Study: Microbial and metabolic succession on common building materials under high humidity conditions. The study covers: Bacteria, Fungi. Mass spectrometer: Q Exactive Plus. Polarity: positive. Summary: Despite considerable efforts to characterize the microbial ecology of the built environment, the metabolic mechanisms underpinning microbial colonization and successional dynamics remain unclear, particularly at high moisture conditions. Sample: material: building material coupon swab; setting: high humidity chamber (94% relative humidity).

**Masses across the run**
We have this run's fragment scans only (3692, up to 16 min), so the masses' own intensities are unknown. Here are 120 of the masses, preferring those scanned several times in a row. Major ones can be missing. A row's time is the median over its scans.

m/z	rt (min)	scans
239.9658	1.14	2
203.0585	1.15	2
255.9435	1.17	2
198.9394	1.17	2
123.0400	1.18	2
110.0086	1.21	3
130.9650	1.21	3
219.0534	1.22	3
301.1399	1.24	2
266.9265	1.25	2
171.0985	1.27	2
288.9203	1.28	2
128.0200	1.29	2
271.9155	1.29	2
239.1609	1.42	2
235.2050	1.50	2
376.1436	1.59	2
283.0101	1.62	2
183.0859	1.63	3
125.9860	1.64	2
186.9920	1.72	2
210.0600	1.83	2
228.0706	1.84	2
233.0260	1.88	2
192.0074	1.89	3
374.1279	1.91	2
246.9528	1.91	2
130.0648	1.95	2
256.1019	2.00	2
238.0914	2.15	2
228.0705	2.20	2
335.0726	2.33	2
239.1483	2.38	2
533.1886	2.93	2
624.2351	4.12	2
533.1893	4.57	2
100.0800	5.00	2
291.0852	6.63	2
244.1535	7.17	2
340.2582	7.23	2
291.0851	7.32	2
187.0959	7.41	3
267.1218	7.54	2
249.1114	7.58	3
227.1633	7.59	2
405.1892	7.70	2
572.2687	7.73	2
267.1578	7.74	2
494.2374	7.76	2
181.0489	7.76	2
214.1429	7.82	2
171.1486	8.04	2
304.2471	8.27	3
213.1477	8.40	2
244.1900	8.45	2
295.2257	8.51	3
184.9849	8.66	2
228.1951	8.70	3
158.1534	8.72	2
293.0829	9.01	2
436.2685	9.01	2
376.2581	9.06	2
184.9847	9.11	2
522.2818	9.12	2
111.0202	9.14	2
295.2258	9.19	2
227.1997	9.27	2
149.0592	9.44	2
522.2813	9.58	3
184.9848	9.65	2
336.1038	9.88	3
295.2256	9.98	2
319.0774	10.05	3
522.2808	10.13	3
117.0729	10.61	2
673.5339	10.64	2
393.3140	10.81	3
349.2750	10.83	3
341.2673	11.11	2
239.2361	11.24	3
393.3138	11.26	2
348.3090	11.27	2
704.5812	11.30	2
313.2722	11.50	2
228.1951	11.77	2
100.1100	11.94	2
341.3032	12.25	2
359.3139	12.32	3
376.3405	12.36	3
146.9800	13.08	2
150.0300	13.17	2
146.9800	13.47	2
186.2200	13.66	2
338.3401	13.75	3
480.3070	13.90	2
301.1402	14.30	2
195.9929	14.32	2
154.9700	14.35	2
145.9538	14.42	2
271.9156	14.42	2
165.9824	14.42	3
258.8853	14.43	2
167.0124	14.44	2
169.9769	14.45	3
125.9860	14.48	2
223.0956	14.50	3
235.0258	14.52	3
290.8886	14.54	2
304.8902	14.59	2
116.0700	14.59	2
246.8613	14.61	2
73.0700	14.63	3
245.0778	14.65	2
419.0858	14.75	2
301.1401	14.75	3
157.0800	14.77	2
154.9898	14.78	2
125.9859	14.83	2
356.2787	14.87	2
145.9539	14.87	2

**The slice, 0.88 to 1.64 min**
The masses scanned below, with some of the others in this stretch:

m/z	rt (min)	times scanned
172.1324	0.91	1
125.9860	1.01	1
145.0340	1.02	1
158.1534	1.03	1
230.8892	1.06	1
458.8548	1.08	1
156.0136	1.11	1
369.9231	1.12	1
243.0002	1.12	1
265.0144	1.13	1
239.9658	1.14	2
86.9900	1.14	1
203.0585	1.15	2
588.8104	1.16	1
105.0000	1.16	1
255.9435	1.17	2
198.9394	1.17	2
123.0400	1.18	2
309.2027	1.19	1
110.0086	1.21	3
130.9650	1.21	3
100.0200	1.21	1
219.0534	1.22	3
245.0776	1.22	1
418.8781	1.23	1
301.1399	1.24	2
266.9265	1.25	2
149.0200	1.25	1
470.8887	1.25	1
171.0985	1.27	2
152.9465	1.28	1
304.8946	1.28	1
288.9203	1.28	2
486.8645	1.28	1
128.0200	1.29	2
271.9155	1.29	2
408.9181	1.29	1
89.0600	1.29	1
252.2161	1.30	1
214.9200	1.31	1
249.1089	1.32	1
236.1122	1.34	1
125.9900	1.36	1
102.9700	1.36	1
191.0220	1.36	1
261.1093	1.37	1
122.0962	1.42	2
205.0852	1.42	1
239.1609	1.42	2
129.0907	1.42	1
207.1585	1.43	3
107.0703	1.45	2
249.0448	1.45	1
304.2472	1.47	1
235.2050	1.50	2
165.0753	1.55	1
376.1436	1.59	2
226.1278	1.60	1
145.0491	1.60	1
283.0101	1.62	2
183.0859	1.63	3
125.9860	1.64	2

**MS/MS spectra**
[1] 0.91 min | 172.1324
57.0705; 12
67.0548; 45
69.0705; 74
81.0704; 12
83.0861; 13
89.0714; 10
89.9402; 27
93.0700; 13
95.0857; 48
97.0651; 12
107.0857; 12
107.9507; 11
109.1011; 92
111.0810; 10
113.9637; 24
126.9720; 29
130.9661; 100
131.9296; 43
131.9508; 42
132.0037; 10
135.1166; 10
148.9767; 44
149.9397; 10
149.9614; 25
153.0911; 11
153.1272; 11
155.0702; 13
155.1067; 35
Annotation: Ion C9H18NO2+, likely [M+NH4]+ of C9H14O2; structure open.

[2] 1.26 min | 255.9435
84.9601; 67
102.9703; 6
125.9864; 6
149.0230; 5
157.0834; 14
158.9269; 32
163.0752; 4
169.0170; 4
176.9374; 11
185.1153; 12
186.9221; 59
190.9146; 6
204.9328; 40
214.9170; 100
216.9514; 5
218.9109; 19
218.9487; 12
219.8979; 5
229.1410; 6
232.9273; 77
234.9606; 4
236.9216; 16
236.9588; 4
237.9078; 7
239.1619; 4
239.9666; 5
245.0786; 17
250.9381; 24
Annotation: Likely inorganic or metal-containing ion.

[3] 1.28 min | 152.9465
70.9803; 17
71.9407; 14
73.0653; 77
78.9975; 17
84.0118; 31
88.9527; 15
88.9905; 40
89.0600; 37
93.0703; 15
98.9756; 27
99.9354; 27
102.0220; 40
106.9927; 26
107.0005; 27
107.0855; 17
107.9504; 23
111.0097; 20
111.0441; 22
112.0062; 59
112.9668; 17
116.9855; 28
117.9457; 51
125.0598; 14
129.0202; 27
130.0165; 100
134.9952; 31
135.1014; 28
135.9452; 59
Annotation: Formula: undetermined. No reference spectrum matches.

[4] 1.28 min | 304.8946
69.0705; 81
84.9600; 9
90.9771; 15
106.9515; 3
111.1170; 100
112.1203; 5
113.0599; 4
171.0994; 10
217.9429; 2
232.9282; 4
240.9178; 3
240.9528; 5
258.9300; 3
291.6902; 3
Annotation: Likely inorganic or metal-containing ion. A better scan would help confirm this.

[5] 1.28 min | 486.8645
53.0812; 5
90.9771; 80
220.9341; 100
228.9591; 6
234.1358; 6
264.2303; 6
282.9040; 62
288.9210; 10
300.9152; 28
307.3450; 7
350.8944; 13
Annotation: Likely inorganic or metal-containing ion.

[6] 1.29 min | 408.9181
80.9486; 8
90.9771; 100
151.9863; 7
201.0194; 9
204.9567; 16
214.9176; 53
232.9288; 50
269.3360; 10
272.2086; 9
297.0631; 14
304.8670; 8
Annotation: Likely inorganic or metal-containing ion.

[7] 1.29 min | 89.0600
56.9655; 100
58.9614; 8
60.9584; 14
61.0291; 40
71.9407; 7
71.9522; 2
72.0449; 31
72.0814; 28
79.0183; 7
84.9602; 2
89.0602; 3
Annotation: Ion formula C4H9O2+; adduct and structure open. A better scan would help confirm this. Much of the strong signal is not assigned to this ion.

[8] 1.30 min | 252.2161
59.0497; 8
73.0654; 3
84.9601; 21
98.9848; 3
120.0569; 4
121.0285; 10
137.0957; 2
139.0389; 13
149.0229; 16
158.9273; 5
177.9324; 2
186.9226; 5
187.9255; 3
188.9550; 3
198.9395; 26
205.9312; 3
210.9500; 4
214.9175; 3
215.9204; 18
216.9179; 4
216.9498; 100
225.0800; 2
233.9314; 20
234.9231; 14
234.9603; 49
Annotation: Ion formula probably C12H30NO4+. The call may need more than this one scan. Much of the strong signal is not assigned to this ion.

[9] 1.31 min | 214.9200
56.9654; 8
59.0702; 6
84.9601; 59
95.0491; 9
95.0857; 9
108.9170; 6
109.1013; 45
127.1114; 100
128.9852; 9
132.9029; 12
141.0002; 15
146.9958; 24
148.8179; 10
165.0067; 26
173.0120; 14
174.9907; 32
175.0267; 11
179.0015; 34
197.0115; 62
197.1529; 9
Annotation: Formula: undetermined. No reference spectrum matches.

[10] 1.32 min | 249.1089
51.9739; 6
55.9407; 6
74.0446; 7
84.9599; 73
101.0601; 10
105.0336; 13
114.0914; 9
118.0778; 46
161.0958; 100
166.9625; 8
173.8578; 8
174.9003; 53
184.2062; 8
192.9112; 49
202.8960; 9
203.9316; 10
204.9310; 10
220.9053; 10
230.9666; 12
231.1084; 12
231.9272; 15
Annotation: Ion formula probably C9H17N2O6+. A better scan would help confirm this. Much of the strong signal is not assigned to this ion.

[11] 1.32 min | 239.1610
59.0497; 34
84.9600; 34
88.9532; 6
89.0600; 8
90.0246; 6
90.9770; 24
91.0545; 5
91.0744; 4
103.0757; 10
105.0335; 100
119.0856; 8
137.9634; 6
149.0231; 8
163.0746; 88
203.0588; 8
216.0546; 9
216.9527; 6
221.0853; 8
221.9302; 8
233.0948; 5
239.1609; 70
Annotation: Ion formula probably C12H24NaO3+. The call may need more than this one scan.

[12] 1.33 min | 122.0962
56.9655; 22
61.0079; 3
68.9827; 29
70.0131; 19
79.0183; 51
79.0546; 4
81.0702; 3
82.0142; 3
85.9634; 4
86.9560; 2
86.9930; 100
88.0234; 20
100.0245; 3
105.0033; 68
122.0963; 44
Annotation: Ion formula probably C8H12N+. A better scan would help confirm this. Much of the strong signal is not assigned to this ion.

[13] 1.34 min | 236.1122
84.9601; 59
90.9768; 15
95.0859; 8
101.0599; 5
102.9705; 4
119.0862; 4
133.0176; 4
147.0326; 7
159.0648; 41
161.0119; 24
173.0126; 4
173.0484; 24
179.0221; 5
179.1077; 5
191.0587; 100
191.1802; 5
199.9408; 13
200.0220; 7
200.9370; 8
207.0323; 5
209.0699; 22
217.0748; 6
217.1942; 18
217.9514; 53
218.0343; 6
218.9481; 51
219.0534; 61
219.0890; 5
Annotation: Ion C9H18NO6+, likely [M+NH4]+ of C9H14O6; structure open. Much of the strong signal is not assigned to this ion.

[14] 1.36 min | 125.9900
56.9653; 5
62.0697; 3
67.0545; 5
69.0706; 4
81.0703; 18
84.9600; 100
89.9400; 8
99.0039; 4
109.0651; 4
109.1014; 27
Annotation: Likely inorganic or metal-containing ion.

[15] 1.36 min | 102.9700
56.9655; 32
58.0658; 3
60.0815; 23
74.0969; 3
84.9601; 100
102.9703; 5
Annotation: Losses from the precursor: H2O to 84.9601, CH2O2 to 56.9655. Formula: undetermined. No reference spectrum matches.

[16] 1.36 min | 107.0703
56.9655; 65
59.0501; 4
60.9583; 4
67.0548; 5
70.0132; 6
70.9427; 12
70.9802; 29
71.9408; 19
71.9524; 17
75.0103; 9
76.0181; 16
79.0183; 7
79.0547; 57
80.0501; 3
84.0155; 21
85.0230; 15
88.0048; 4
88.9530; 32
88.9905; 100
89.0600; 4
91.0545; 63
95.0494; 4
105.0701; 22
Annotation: Ion formula C4H11O3+; adduct and structure open. A better scan would help confirm this. Much of the strong signal is not assigned to this ion.

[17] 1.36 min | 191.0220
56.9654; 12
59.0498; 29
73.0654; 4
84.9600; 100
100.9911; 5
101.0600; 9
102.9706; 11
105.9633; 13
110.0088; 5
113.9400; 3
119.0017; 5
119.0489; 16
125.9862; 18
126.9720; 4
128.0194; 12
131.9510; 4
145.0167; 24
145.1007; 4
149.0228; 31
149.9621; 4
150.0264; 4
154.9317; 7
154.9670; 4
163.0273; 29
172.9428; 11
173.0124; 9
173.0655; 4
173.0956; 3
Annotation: Probably not a sample metabolite as such: calcium adduct ion, CaC5H11O5+.

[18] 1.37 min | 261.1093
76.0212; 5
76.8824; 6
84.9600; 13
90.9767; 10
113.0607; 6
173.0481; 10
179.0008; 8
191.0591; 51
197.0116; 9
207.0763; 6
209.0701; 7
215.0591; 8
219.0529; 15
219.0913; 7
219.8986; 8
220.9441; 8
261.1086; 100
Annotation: Ion formula C13H18NaO4+; adduct and structure open. Another ion of the same compound would help confirm this.

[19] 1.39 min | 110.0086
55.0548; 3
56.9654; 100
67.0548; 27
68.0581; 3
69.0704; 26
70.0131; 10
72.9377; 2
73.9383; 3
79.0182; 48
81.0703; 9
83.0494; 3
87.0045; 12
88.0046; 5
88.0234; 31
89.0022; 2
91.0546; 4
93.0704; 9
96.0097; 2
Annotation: Formula: undetermined. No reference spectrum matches.

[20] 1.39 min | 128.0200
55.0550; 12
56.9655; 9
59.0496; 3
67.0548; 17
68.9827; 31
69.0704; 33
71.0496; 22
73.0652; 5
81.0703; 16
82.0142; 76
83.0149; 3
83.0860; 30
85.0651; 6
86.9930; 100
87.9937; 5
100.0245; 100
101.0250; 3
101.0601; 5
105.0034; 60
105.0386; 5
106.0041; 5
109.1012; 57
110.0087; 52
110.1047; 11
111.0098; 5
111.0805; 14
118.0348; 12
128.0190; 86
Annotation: Probably not a sample metabolite as such: magnesium adduct ion, MgC3H6NO3+.

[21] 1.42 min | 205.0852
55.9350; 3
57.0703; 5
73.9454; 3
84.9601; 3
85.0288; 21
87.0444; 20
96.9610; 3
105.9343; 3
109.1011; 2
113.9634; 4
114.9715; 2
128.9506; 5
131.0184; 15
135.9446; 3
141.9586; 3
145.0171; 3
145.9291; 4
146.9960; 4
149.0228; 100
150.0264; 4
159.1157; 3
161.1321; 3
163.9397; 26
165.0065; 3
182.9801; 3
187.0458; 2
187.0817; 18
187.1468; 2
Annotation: Ion formula probably C12H13O3+.
Ranked candidates:
  0.15 Monobutyl phthalate, CCCCOC(=O)c1ccccc1C(=O)O as [M+H-H2O]+
  0.08 5'-methylspiro[2-benzofuran-3,2'-oxolane]-1-one, CC1CCC2(OC(=O)c3ccccc32)O1 as [M+H]+
  0.05 4-(3-methylbut-2-enoyl)benzoic acid, CC(C)=CC(=O)c1ccc(C(=O)O)cc1 as [M+H]+
  0.72 something else
Annotated peaks:
  m/z 149.0228 C8H5O3+ (C4H8 lost)
  m/z 87.0444 C4H7O2+
  m/z 85.0288 C4H5O2+
  m/z 57.0703 C4H9+

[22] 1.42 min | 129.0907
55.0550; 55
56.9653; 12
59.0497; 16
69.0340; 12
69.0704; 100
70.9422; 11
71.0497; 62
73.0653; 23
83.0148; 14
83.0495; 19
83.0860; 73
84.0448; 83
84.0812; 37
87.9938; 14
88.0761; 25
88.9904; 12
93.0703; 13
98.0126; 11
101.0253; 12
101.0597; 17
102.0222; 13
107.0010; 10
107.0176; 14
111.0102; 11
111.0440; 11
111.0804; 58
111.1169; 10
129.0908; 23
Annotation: Losses from the precursor: H2O to 111.0804, CH2O2 to 83.0860, C2H6O to 83.0495, C2H4O2 to 69.0704. Low-mass fragments fit 88.0761 C4H10NO+, 84.0812 C5H10N+, 84.0448 C4H6NO+, 83.0860 C6H11+, 83.0495 C5H7O+, 73.0653 C4H9O+, 71.0497 C4H7O+, 69.0704 C5H9+, 69.0340 C4H5O+, 59.0497 C3H7O+, 55.0550 C4H7+. Formula: undetermined. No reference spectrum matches.

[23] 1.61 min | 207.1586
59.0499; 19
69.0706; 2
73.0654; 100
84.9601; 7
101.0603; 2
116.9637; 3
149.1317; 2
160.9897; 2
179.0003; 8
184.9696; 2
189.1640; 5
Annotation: Ion C10H23O4+, likely [M+H]+ of C10H22O4; structure open. A better scan would help confirm this.
Ranked candidates for C10H22O4 [M+H]+:
  0.31 COCC(C)OCC(C)OCC(C)O
  0.04 2-[2-(2-methoxypropoxy)propoxy]propan-1-ol, COC(C)COC(C)COC(C)CO
  0.03 1-[2-(2-methoxypropoxy)propoxy]propan-2-ol, COC(C)COC(C)COCC(C)O
  0.62 something else
Annotated peaks:
  m/z 73.0654 C4H9O+
  m/z 59.0499 C3H7O+

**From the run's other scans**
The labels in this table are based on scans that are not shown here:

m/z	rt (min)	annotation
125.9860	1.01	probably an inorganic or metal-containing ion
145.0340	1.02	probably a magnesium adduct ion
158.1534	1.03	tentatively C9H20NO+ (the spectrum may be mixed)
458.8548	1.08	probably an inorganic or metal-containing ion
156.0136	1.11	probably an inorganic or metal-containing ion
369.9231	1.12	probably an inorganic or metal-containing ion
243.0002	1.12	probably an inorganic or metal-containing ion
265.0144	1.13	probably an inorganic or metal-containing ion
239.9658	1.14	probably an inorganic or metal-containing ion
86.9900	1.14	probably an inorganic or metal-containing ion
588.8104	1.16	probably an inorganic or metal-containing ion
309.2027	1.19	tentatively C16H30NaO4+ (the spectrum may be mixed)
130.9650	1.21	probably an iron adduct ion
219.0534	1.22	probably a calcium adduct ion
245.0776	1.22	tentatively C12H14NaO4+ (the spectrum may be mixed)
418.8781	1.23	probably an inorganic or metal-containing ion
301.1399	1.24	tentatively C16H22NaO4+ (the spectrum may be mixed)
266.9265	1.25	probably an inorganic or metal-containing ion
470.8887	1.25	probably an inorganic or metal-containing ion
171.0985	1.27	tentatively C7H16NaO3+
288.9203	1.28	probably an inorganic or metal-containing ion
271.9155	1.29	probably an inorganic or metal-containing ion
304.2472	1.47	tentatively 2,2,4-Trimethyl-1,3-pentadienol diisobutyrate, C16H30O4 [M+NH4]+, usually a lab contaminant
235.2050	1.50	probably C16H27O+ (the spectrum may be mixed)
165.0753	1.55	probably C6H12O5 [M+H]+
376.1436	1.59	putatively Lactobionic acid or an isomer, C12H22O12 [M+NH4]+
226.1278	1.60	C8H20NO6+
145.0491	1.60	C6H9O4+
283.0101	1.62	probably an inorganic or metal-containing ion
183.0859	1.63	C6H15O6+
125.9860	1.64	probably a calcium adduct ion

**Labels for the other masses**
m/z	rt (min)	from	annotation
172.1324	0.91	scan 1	probably C9H14O2 [M+NH4]+
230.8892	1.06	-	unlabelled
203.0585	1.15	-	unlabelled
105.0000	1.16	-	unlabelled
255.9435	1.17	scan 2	probably an inorganic or metal-containing ion
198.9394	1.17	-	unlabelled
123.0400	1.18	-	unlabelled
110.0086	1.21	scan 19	unlabelled
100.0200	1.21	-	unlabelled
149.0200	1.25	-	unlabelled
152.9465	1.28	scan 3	unlabelled
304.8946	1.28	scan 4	probably an inorganic or metal-containing ion
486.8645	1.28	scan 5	probably an inorganic or metal-containing ion
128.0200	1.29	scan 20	probably a magnesium adduct ion
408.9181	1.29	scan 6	probably an inorganic or metal-containing ion
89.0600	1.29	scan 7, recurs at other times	probably C4H9O2+ (the spectrum may be mixed) (perhaps background, or a peak's tail)
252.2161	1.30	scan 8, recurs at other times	tentatively C12H30NO4+ (the spectrum may be mixed) (perhaps background, or a peak's tail)
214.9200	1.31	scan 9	unlabelled
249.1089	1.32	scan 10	tentatively C9H17N2O6+ (the spectrum may be mixed)
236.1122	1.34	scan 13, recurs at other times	probably C9H14O6 [M+NH4]+ (the spectrum may be mixed) (perhaps background, or a peak's tail)
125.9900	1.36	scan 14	probably an inorganic or metal-containing ion
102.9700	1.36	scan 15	unlabelled
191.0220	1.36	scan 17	probably a calcium adduct ion
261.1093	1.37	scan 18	probably C13H18NaO4+
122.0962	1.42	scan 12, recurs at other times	tentatively C8H12N+ (the spectrum may be mixed) (perhaps background, or a peak's tail)
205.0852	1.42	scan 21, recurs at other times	tentatively C12H13O3+ (perhaps background, or a peak's tail)
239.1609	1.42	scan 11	tentatively C12H24NaO3+
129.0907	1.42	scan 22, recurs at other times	unlabelled (perhaps background, or a peak's tail)
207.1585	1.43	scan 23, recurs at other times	probably C10H22O4 [M+H]+ (perhaps background, or a peak's tail)
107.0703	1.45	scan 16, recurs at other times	probably C4H11O3+ (the spectrum may be mixed) (perhaps background, or a peak's tail)
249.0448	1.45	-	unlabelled